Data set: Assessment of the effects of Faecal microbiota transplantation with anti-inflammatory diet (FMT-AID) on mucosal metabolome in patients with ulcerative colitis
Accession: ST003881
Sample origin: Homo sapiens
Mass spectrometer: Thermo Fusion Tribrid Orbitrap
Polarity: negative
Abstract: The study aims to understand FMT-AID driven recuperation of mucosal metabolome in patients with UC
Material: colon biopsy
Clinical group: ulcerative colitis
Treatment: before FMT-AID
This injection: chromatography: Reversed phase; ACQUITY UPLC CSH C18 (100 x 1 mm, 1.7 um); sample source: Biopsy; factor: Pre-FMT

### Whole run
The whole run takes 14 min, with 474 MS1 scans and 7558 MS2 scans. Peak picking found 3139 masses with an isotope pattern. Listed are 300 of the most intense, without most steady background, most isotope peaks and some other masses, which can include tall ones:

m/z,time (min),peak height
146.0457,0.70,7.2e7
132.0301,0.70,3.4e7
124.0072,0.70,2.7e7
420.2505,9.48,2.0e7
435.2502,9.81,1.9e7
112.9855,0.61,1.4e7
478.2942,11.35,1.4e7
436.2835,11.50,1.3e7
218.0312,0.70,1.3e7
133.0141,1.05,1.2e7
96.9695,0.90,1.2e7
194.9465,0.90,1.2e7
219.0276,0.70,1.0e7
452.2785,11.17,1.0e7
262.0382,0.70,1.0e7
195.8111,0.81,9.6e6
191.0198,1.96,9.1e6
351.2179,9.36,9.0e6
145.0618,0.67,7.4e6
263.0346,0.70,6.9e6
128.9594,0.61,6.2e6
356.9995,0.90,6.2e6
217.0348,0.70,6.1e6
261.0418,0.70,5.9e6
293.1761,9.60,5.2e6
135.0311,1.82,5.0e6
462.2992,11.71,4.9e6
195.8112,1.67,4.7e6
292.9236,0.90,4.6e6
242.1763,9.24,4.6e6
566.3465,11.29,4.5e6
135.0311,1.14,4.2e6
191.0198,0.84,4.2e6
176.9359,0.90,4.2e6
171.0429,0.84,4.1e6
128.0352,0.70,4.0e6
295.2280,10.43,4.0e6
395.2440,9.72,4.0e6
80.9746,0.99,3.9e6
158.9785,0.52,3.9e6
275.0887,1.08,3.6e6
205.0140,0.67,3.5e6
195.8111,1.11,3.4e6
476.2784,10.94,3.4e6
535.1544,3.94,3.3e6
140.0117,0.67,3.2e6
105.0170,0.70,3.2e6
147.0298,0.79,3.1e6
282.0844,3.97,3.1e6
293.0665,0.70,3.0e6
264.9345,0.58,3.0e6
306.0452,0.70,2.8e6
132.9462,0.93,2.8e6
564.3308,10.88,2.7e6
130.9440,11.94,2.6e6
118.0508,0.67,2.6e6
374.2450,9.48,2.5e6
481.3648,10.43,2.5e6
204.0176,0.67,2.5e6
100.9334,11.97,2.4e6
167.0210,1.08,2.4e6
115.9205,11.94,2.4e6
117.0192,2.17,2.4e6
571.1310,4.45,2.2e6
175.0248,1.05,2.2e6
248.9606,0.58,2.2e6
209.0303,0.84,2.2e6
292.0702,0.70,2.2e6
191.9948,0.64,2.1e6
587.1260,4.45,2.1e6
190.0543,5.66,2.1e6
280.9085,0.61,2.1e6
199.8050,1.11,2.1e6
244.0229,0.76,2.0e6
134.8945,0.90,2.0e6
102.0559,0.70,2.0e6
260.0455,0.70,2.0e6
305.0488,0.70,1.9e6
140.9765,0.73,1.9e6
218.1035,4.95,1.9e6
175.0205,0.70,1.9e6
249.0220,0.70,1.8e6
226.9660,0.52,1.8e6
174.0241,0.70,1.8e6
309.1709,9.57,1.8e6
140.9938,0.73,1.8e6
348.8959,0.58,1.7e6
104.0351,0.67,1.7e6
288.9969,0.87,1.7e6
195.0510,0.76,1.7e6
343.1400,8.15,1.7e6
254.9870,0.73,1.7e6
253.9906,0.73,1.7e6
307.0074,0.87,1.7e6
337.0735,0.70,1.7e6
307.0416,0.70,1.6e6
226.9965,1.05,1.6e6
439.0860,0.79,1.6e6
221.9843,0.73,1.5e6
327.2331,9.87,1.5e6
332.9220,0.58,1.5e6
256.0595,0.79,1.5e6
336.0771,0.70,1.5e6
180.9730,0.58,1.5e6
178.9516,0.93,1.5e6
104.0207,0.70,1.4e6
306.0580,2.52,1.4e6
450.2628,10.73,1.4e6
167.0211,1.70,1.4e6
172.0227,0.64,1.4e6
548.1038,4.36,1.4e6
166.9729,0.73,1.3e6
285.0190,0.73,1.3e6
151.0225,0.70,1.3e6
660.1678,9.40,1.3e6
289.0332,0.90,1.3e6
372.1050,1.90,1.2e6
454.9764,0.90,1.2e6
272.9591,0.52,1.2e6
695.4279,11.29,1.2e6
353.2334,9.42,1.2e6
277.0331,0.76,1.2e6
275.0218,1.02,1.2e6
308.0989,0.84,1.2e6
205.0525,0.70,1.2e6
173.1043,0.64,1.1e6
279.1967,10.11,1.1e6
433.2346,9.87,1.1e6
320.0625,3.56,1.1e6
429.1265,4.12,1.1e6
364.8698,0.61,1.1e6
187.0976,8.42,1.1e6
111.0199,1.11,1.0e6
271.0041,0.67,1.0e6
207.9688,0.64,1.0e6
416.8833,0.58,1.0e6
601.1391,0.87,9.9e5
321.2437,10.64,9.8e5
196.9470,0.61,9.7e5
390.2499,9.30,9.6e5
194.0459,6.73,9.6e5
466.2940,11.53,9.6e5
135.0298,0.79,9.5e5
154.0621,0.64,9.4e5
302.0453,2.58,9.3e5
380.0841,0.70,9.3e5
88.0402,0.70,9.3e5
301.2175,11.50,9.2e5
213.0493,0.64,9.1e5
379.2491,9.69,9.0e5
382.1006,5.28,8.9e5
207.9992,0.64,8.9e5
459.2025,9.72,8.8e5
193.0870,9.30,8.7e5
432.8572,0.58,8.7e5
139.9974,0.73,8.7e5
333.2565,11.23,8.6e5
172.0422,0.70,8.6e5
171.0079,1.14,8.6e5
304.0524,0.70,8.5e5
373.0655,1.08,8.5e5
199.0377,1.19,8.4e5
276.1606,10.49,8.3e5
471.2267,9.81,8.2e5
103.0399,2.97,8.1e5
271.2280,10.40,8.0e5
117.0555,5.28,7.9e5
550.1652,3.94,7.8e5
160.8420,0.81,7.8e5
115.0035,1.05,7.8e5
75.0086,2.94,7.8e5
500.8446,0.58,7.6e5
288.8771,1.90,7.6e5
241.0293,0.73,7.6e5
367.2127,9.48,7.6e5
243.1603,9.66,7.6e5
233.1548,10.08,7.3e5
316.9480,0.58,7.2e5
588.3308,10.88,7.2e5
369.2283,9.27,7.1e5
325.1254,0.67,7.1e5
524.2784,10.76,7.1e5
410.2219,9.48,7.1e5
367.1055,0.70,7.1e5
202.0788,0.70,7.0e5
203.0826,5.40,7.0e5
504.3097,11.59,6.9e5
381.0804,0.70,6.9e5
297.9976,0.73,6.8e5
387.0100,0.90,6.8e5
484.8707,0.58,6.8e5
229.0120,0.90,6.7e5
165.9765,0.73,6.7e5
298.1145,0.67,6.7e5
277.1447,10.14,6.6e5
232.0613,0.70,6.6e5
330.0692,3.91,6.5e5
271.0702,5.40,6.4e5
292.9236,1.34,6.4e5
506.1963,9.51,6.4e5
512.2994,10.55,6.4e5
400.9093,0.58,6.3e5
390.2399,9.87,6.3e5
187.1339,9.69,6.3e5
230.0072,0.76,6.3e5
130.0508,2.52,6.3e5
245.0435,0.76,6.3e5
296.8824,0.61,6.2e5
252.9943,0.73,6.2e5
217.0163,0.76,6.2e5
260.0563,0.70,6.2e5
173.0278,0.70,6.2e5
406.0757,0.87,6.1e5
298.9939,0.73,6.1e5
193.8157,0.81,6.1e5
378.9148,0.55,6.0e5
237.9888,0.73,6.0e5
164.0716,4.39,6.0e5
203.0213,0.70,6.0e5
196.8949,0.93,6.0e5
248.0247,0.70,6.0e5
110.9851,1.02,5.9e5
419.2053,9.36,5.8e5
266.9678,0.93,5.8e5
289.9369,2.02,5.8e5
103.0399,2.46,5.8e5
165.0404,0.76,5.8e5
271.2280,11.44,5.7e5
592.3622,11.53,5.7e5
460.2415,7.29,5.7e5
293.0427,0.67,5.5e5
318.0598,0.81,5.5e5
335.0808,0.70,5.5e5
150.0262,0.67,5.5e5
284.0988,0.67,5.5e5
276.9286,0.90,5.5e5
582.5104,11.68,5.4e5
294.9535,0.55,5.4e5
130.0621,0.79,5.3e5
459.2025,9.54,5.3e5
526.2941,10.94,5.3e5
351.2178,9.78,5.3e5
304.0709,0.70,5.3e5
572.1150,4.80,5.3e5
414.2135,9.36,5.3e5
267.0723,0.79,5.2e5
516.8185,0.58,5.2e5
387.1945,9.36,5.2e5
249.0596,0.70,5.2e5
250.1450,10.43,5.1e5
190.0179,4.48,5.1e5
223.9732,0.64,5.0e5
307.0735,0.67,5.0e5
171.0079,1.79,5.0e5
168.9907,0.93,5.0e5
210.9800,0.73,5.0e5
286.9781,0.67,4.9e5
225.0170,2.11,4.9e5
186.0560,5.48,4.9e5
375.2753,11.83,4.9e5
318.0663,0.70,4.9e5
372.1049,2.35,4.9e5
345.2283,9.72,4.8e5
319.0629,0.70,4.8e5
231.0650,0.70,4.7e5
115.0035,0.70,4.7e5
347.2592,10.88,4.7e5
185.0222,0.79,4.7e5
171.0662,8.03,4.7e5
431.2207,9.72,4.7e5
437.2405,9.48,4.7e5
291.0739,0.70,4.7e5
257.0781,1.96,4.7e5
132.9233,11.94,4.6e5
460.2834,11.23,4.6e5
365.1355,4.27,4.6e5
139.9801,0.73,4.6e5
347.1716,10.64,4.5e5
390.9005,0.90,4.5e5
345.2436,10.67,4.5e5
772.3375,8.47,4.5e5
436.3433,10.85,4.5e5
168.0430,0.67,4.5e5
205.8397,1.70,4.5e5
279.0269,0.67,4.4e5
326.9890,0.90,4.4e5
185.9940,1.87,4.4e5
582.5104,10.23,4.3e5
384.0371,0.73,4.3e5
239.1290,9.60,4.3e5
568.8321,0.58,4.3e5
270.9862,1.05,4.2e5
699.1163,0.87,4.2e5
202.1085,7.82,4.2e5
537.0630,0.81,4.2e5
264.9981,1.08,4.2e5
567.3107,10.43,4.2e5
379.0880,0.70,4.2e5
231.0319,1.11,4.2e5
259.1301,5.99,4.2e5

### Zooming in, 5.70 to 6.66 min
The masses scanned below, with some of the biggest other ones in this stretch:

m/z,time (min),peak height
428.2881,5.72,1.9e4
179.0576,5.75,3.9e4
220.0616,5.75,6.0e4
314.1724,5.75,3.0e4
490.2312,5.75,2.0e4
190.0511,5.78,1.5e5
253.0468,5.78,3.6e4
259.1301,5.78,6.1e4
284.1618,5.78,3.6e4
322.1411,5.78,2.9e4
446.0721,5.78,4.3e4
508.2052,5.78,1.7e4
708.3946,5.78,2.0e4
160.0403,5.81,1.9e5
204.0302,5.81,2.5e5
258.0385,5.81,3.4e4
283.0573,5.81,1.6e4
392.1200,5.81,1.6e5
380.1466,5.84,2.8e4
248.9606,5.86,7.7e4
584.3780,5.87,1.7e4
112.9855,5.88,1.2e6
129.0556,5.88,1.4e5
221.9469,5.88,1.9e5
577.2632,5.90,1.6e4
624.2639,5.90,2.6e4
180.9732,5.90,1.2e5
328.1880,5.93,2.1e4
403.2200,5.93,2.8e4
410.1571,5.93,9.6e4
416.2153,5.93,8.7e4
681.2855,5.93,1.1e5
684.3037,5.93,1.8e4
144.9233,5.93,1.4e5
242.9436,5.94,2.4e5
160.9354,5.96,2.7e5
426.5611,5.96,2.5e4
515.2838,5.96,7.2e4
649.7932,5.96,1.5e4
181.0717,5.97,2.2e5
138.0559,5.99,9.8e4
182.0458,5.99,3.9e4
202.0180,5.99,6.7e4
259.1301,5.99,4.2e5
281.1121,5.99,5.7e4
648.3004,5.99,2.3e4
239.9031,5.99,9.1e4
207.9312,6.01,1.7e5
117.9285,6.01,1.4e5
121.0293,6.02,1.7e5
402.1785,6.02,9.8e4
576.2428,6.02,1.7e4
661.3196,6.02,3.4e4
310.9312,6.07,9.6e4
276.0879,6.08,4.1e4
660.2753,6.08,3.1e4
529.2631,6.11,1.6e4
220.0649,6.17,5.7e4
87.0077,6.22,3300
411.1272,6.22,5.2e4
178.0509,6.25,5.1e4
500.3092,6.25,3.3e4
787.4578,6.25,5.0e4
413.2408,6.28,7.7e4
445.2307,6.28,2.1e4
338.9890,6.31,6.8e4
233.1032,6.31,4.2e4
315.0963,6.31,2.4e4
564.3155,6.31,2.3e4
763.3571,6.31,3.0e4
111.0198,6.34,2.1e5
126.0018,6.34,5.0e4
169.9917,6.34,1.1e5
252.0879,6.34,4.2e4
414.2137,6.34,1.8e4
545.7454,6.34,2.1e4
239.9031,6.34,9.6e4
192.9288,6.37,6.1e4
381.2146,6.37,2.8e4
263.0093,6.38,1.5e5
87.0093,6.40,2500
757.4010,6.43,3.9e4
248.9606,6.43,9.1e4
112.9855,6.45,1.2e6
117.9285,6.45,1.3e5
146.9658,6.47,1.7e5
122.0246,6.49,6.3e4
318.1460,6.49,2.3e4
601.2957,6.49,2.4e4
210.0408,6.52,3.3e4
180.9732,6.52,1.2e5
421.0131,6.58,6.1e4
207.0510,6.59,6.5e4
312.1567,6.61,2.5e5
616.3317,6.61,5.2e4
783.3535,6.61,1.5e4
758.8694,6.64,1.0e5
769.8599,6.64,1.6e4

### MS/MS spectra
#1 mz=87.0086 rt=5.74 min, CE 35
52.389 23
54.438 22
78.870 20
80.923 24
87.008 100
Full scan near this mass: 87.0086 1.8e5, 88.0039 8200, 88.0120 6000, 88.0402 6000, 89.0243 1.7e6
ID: Composition C3H3O3-; not identified further. May be an in-source fragment.

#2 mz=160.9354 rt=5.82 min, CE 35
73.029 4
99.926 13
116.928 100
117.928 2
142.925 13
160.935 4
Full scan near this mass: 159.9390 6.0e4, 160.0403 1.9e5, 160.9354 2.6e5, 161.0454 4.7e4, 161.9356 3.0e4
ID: Likely inorganic or metal-containing ion. Confidence 0.80.

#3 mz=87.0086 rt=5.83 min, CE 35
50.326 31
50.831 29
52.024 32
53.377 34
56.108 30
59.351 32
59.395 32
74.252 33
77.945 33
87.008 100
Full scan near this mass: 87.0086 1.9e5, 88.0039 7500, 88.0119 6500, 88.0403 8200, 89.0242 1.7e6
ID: Composition C3H3O3-; not identified further. May be an in-source fragment. Much of the strong signal is not assigned to this ion.

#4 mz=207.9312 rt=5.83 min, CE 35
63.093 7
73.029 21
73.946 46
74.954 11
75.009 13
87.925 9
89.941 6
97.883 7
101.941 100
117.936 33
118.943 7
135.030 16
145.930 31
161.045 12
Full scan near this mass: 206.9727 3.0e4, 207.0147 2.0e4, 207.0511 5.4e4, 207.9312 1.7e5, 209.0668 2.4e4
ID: Likely inorganic or metal-containing ion. Confidence 0.80.

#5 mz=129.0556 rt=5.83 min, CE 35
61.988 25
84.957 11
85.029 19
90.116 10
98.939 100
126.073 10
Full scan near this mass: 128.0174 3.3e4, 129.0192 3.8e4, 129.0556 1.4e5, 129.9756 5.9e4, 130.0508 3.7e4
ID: Composition C6H9O3-; not identified further. This scan alone may not settle the call. Much of the strong signal is not assigned to this ion.

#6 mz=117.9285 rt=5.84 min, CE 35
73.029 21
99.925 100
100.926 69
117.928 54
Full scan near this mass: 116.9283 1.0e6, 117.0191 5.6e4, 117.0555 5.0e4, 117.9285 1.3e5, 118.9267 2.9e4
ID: Likely inorganic or metal-containing ion. Confidence 0.80.

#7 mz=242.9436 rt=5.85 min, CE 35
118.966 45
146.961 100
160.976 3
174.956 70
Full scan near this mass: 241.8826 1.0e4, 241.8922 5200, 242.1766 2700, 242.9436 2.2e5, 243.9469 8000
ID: Likely inorganic or metal-containing ion. This scan alone may not settle the call. Confidence 0.78.

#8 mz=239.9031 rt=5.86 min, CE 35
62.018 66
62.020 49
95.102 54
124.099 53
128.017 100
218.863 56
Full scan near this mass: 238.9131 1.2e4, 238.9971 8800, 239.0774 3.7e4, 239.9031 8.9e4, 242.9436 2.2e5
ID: Likely inorganic or metal-containing ion. This scan alone may not settle the call. Confidence 0.78.

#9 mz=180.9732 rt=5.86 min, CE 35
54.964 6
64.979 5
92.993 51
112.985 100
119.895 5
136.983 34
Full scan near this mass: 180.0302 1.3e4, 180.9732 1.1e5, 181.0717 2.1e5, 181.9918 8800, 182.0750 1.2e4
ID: Tentatively Trifluoroacetic acid, O=C(O)C(F)(F)F (C2HF3O2, [M-H+HCOONa]-). This ion alone may not settle the call. Confidence 0.69. The spectrum may be mixed.
Assigned peaks:
- 112.985 = C2F3O2- (CHNaO2 lost)
- 136.983 = C2HF3NaO2- (CO2 lost)

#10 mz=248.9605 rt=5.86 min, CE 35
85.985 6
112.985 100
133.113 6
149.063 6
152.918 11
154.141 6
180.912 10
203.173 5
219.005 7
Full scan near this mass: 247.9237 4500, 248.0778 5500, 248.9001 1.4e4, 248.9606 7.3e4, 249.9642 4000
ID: Likely inorganic or metal-containing ion. This scan alone may not settle the call. Confidence 0.78.

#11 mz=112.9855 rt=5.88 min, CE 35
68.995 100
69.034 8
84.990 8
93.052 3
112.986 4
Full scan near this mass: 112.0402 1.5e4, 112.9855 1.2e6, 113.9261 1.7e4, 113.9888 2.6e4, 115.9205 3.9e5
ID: [M-H]- of C2HF3O2, probably Trifluoroacetic acid, O=C(O)C(F)(F)F. Confidence 0.81. Likely class: Carboxylic acids and derivatives.
Assigned peaks:
- 68.995 = CF3- (CO2 lost)
- 84.990 = CF3O- (CO lost)
- 112.986 = C2F3O2- (precursor)
Candidates for C2HF3O2 [M-H]-, with the chance of each:
- Trifluoroacetic acid, O=C(O)C(F)(F)F: 0.81
- something else: 0.19

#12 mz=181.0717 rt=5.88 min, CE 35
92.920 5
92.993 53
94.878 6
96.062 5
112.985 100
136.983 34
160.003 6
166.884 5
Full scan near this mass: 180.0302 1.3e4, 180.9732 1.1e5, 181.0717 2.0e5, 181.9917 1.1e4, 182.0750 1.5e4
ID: Ion formula probably C6H13O6-. Much of the strong signal is not assigned to this ion.

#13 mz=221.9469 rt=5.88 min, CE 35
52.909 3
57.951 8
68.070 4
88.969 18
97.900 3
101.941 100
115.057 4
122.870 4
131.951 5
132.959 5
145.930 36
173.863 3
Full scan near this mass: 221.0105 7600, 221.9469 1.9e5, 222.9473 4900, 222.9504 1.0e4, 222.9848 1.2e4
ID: Likely inorganic or metal-containing ion. Confidence 0.80.

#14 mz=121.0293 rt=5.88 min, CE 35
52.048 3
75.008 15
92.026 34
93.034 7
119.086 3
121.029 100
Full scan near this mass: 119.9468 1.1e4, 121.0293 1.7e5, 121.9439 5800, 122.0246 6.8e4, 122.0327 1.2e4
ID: Tentatively 4-hydroxybenzaldehyde, O=Cc1ccc(O)cc1 or a related isomer (C7H6O2, [M-H]-). Confidence 0.64.
Assigned peaks:
- 92.026 = C6H4O-•
- 93.034 = C6H5O- (CO lost)
- 121.029 = C7H5O2- (precursor)
Candidates for C7H6O2 [M-H]-, with the chance of each:
- 4-hydroxybenzaldehyde, O=Cc1ccc(O)cc1: 0.50
- 3-Hydroxybenzaldehyde, O=Cc1cccc(O)c1: 0.18
- 3-(hydroxymethylidene)cyclopenta-1,4-diene-1-carbaldehyde, O=CC1=CC(=CO)C=C1: 0.04
- something else: 0.28

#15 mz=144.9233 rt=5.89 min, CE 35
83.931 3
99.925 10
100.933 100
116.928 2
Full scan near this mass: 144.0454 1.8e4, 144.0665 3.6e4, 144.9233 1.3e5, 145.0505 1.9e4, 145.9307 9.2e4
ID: Likely inorganic or metal-containing ion. Confidence 0.80.

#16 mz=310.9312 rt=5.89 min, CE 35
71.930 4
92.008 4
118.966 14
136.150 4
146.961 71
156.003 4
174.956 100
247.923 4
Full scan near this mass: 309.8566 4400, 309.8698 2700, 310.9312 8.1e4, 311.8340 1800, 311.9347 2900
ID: Likely inorganic or metal-containing ion. Confidence 0.80.

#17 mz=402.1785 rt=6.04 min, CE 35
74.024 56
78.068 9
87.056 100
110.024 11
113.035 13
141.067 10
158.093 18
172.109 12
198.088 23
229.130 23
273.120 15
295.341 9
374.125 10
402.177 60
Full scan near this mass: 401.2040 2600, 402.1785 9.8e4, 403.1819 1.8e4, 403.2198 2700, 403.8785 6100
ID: Likely formula C19H25N5O5 ([M-H]-, ion C19H24N5O5-). Confidence 0.98.
Assigned peaks:
- 74.024 = C2H4NO2-
- 87.056 = C3H7N2O-
- 110.024 = C5H4NO2-
- 113.035 = C4H5N2O2-
- 141.067 = C6H9N2O2-
- 158.093 = C6H12N3O2-
- 172.109 = C7H14N3O2-
- 198.088 = C8H12N3O3-
- 229.130 = C9H17N4O3-
- 273.120 = C10H17N4O5-
- 402.177 = C19H24N5O5- (precursor)
Candidates for C19H25N5O5 [M-H]-, with the chance of each:
- CC(N)C(=O)NC(C)C(=O)NC(Cc1c[nH]c2ccccc12)C(=O)NCC(=O)O (in silico): 0.22
- something else: 0.78

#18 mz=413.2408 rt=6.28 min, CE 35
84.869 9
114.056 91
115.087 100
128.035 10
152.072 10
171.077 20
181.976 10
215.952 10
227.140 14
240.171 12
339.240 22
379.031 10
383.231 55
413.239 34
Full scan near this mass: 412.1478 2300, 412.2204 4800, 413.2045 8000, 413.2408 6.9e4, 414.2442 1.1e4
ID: Likely formula C19H34N4O6 ([M-H]-, ion C19H33N4O6-). Confidence 0.97.
Assigned peaks:
- 114.056 = C5H8NO2-
- 115.087 = C5H11N2O-
- 128.035 = C5H6NO3-
- 152.072 = C8H10NO2-
- 171.077 = C7H11N2O3-
- 227.140 = C11H19N2O3-
- 240.171 = C12H22N3O2-
- 339.240 = C17H31N4O3- (C2H2O3 lost)
- 413.239 = C19H33N4O6- (precursor)

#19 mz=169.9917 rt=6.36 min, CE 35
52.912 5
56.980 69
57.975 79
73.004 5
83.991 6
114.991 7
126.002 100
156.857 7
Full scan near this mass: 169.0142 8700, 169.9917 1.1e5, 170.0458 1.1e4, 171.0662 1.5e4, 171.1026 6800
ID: Likely formula C6H5NO3S ([M-H]-, ion C6H4NO3S-). Confidence 0.99.
Assigned peaks:
- 56.980 = C2HS-
- 57.975 = CNS-
- 83.991 = C3H2NS- (C3H2O3 lost)
- 126.002 = C5H4NOS- (CO2 lost)
Candidates for C6H5NO3S [M-H]-, with the chance of each:
- 2-acetyl-1,3-thiazole-4-carboxylic acid, CC(=O)c1nc(C(=O)O)cs1: 0.23
- 5-acetyl-1,3-thiazole-2-carboxylic acid, CC(=O)c1cnc(C(=O)O)s1: 0.04
- 2-acetyl-1,3-thiazole-5-carboxylic acid, CC(=O)c1ncc(C(=O)O)s1: 0.03
- something else: 0.70

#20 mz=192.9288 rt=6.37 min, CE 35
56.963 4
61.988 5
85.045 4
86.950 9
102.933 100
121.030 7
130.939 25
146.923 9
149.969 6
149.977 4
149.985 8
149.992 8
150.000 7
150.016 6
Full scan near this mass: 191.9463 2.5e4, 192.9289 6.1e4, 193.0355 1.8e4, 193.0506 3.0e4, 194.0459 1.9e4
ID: Likely inorganic or metal-containing ion. Confidence 0.80.

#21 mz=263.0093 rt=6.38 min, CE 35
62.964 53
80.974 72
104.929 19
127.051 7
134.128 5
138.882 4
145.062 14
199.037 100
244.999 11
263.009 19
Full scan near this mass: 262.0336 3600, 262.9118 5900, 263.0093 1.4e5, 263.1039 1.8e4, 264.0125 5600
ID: Ion formula probably C5H13O8P2-. Confidence 0.89.
Assigned peaks:
- 80.974 = H2O3P-
- 244.999 = C5H11O7P2- (H2O lost)
- 263.009 = C5H13O8P2- (precursor)

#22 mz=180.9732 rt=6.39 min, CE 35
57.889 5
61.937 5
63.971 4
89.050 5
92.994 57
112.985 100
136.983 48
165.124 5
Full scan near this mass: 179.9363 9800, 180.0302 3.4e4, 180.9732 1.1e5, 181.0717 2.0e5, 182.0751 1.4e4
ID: Tentatively Trifluoroacetic acid, O=C(O)C(F)(F)F (C2HF3O2, [M-H+HCOONa]-). This ion alone may not settle the call. Confidence 0.70. The spectrum may be mixed.
Assigned peaks:
- 112.985 = C2F3O2- (CHNaO2 lost)
- 136.983 = C2HF3NaO2- (CO2 lost)

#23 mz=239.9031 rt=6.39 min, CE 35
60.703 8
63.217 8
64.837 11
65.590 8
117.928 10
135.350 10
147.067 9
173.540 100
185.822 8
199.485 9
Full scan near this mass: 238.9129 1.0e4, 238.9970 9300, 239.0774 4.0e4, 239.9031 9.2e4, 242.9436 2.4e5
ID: Likely inorganic or metal-containing ion. This scan alone may not settle the call. Confidence 0.78.

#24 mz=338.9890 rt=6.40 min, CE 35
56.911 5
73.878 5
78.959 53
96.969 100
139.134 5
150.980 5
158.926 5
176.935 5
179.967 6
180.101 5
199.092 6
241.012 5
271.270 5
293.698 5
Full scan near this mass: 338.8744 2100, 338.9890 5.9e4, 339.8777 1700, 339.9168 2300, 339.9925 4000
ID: Tentatively Glucose-1,6-diphosphate, O=P(O)(O)OCC1OC(OP(=O)(O)O)C(O)C(O)C1O or a related isomer (C6H14O12P2, [M-H]-). This scan alone may not settle the call. Confidence 0.52.
Assigned peaks:
- 78.959 = O3P-
- 96.969 = H2O4P-
- 150.980 = C3H4O5P-
- 241.012 = C6H10O8P- (H3PO4 lost)

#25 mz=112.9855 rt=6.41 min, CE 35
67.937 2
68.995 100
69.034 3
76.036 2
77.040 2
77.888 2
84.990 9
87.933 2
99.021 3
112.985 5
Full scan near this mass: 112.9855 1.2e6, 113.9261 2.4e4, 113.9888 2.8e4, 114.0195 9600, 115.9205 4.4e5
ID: [M-H]- of C2HF3O2, probably Trifluoroacetic acid, O=C(O)C(F)(F)F. Confidence 0.81. Likely class: Carboxylic acids and derivatives.
Assigned peaks:
- 68.995 = CF3- (CO2 lost)
- 84.990 = CF3O- (CO lost)
- 112.985 = C2F3O2- (precursor)
Candidates for C2HF3O2 [M-H]-, with the chance of each:
- Trifluoroacetic acid, O=C(O)C(F)(F)F: 0.81
- something else: 0.19

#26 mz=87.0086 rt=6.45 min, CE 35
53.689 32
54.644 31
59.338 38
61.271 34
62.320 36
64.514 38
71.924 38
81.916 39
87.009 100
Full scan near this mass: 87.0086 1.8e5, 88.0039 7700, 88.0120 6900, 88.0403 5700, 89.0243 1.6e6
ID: Composition C3H3O3-; not identified further. May be an in-source fragment. Much of the strong signal is not assigned to this ion.

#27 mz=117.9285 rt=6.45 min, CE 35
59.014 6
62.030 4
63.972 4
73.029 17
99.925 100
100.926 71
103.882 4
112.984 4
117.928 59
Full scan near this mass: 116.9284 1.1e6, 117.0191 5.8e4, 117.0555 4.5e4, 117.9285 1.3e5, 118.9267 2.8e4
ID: Likely inorganic or metal-containing ion. Confidence 0.80.

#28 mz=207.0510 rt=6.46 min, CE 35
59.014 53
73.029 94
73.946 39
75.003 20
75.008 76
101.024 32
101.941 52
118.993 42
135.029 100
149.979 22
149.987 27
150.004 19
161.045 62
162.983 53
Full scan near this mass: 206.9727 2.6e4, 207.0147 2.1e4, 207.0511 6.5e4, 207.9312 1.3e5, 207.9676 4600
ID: Composition C7H11O7-; not identified further. Much of the strong signal is not assigned to this ion.

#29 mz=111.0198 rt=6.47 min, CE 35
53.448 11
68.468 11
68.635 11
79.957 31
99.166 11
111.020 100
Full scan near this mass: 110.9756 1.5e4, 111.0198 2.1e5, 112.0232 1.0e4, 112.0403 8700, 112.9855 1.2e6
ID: Ion formula probably C4H3N2O2-. This scan alone may not settle the call.

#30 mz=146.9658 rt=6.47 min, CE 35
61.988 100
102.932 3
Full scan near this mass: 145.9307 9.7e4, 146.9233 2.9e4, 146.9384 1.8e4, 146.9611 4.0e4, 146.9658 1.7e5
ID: Likely inorganic or metal-containing ion. This scan alone may not settle the call. Confidence 0.78.

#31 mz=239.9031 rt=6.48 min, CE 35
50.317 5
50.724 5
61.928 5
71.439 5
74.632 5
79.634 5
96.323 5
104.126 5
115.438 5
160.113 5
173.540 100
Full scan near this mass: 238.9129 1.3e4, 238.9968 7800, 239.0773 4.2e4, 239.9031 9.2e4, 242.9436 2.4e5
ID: Reads as iron adduct ion (FeC3H4O7S-). This scan alone may not settle the call. Confidence 0.70.

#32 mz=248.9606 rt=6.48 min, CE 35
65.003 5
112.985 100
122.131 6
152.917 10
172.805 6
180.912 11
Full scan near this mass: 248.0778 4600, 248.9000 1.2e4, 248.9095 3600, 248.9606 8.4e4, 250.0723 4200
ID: Likely inorganic or metal-containing ion. This scan alone may not settle the call. Confidence 0.78.

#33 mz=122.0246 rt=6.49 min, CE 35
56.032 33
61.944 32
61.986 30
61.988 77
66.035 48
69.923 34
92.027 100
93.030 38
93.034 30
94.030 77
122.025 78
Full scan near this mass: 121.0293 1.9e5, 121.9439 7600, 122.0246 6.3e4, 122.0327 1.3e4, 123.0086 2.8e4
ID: Ion formula probably C6H4NO2-. This scan alone may not settle the call.

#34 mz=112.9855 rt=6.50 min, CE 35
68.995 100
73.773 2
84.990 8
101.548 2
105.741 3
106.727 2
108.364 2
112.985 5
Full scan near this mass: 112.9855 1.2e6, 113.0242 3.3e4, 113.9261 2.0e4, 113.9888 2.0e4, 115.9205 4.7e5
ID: [M-H]- of C2HF3O2, probably Trifluoroacetic acid, O=C(O)C(F)(F)F. Confidence 0.81.
Assigned peaks:
- 68.995 = CF3- (CO2 lost)
- 84.990 = CF3O- (CO lost)
- 112.985 = C2F3O2- (precursor)
Candidates for C2HF3O2 [M-H]-, with the chance of each:
- Trifluoroacetic acid, O=C(O)C(F)(F)F: 0.81
- something else: 0.19

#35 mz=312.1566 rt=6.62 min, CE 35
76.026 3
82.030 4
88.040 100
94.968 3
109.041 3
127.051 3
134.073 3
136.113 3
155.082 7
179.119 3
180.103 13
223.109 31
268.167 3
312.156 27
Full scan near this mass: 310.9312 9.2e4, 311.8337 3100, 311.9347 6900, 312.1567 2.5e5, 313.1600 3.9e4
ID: Composition C14H22N3O5-; not identified further. Confidence 0.99.
Assigned peaks:
- 88.040 = C3H6NO2-
- 155.082 = C7H11N2O2-
- 180.103 = C10H14NO2-
- 223.109 = C11H15N2O3- (C3H7NO2 lost)
- 312.156 = C14H22N3O5- (precursor)

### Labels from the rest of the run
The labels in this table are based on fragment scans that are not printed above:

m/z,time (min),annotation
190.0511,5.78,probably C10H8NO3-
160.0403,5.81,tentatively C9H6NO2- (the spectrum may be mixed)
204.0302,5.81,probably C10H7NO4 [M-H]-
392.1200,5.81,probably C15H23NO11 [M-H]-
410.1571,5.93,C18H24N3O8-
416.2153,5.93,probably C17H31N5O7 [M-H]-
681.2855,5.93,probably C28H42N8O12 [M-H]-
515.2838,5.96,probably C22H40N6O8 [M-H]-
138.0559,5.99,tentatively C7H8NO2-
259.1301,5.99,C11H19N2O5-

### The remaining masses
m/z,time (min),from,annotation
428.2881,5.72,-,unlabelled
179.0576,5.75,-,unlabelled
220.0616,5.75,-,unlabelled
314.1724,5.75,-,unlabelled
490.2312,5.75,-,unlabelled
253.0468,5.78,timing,probably [M+NO3]- of the molecule that gives 190.0511 (C10H9NO3)
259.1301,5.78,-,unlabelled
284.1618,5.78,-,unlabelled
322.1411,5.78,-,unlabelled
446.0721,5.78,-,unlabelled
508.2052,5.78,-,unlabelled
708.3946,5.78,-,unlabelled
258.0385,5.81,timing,probably [M-H+HCOONa]- of the molecule that gives 190.0511 (C10H9NO3)
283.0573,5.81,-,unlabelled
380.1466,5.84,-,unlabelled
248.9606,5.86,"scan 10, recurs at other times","probably an inorganic or metal-containing ion (perhaps background, or a peak's tail)"
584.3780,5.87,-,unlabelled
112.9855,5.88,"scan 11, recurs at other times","likely Trifluoroacetic acid, C2HF3O2 [M-H]-, usually a lab contaminant (perhaps background, or a peak's tail)"
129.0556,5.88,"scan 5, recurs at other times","probably C6H9O3- (the spectrum may be mixed) (perhaps background, or a peak's tail)"
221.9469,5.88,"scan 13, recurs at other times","probably an inorganic or metal-containing ion (perhaps background, or a peak's tail)"
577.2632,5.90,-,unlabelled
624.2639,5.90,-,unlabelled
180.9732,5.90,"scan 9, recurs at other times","tentatively Trifluoroacetic acid, C2HF3O2 [M-H+HCOONa]- (the spectrum may be mixed), usually a lab contaminant (perhaps background, or a peak's tail)"
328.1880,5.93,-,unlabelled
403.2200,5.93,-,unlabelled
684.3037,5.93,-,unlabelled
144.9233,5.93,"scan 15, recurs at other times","probably an inorganic or metal-containing ion (perhaps background, or a peak's tail)"
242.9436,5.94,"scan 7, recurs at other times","probably an inorganic or metal-containing ion (perhaps background, or a peak's tail)"
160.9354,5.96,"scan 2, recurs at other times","probably an inorganic or metal-containing ion (perhaps background, or a peak's tail)"
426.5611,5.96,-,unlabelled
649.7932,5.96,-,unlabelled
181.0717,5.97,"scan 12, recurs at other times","tentatively C6H13O6- (the spectrum may be mixed) (perhaps background, or a peak's tail)"
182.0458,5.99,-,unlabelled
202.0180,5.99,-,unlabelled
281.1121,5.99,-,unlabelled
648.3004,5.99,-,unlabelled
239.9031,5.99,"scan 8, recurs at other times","probably an inorganic or metal-containing ion (perhaps background, or a peak's tail)"
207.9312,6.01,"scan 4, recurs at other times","probably an inorganic or metal-containing ion (perhaps background, or a peak's tail)"
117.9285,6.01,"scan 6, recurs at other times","probably an inorganic or metal-containing ion (perhaps background, or a peak's tail)"
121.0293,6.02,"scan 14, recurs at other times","tentatively 4-hydroxybenzaldehyde or an isomer, C7H6O2 [M-H]- (perhaps background, or a peak's tail)"
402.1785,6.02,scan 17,probably C19H25N5O5 [M-H]-
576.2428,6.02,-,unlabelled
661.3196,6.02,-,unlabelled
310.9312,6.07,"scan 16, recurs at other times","probably an inorganic or metal-containing ion (perhaps background, or a peak's tail)"
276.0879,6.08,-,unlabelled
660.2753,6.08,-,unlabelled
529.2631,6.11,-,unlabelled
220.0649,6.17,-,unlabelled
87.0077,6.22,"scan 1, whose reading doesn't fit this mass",unlabelled
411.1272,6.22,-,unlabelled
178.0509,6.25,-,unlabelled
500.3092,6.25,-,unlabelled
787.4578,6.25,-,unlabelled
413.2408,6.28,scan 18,probably C19H34N4O6 [M-H]-
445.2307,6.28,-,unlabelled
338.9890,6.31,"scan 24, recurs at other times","tentatively Glucose-1,6-diphosphate or an isomer, C6H14O12P2 [M-H]- (perhaps background, or a peak's tail)"
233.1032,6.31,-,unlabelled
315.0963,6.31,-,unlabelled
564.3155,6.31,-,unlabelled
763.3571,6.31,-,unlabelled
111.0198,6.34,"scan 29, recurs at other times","tentatively C4H3N2O2- (perhaps background, or a peak's tail)"
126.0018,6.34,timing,probably an in-source fragment of the molecule that gives 169.9917 (C6H5NO3S)
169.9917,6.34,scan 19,probably C6H5NO3S [M-H]-
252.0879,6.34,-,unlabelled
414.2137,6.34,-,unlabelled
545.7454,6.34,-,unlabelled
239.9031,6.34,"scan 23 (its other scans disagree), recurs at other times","probably an inorganic or metal-containing ion (perhaps background, or a peak's tail)"
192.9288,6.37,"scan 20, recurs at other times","probably an inorganic or metal-containing ion (perhaps background, or a peak's tail)"
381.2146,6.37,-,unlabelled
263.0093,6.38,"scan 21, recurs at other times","tentatively C5H13O8P2- (perhaps background, or a peak's tail)"
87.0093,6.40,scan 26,probably C3H3O3- (the spectrum may be mixed)
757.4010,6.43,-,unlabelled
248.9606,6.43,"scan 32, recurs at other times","probably an inorganic or metal-containing ion (perhaps background, or a peak's tail)"
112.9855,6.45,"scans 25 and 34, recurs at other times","likely Trifluoroacetic acid, C2HF3O2 [M-H]-, usually a lab contaminant (perhaps background, or a peak's tail)"
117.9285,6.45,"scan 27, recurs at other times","probably an inorganic or metal-containing ion (perhaps background, or a peak's tail)"
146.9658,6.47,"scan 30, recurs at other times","probably an inorganic or metal-containing ion (perhaps background, or a peak's tail)"
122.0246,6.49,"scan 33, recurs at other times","tentatively C6H4NO2- (perhaps background, or a peak's tail)"
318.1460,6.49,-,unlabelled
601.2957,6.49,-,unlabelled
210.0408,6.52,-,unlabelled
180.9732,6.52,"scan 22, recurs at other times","tentatively Trifluoroacetic acid, C2HF3O2 [M-H+HCOONa]- (the spectrum may be mixed), usually a lab contaminant (perhaps background, or a peak's tail)"
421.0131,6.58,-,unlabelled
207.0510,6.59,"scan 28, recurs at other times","probably C7H11O7- (the spectrum may be mixed) (perhaps background, or a peak's tail)"
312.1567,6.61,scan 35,C14H22N3O5-
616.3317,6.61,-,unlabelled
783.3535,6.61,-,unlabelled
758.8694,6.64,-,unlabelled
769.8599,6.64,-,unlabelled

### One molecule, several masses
- At 5.78 min, 3 masses probably come from one molecule, C10H9NO3: 190.0511 [M-H]-, 253.0468 [M+NO3]- and 258.0385 [M-H+HCOONa]-.
- At 6.34 min, 2 masses probably come from one molecule, C6H5NO3S: 169.9917 [M-H]- and 126.0018 fragment.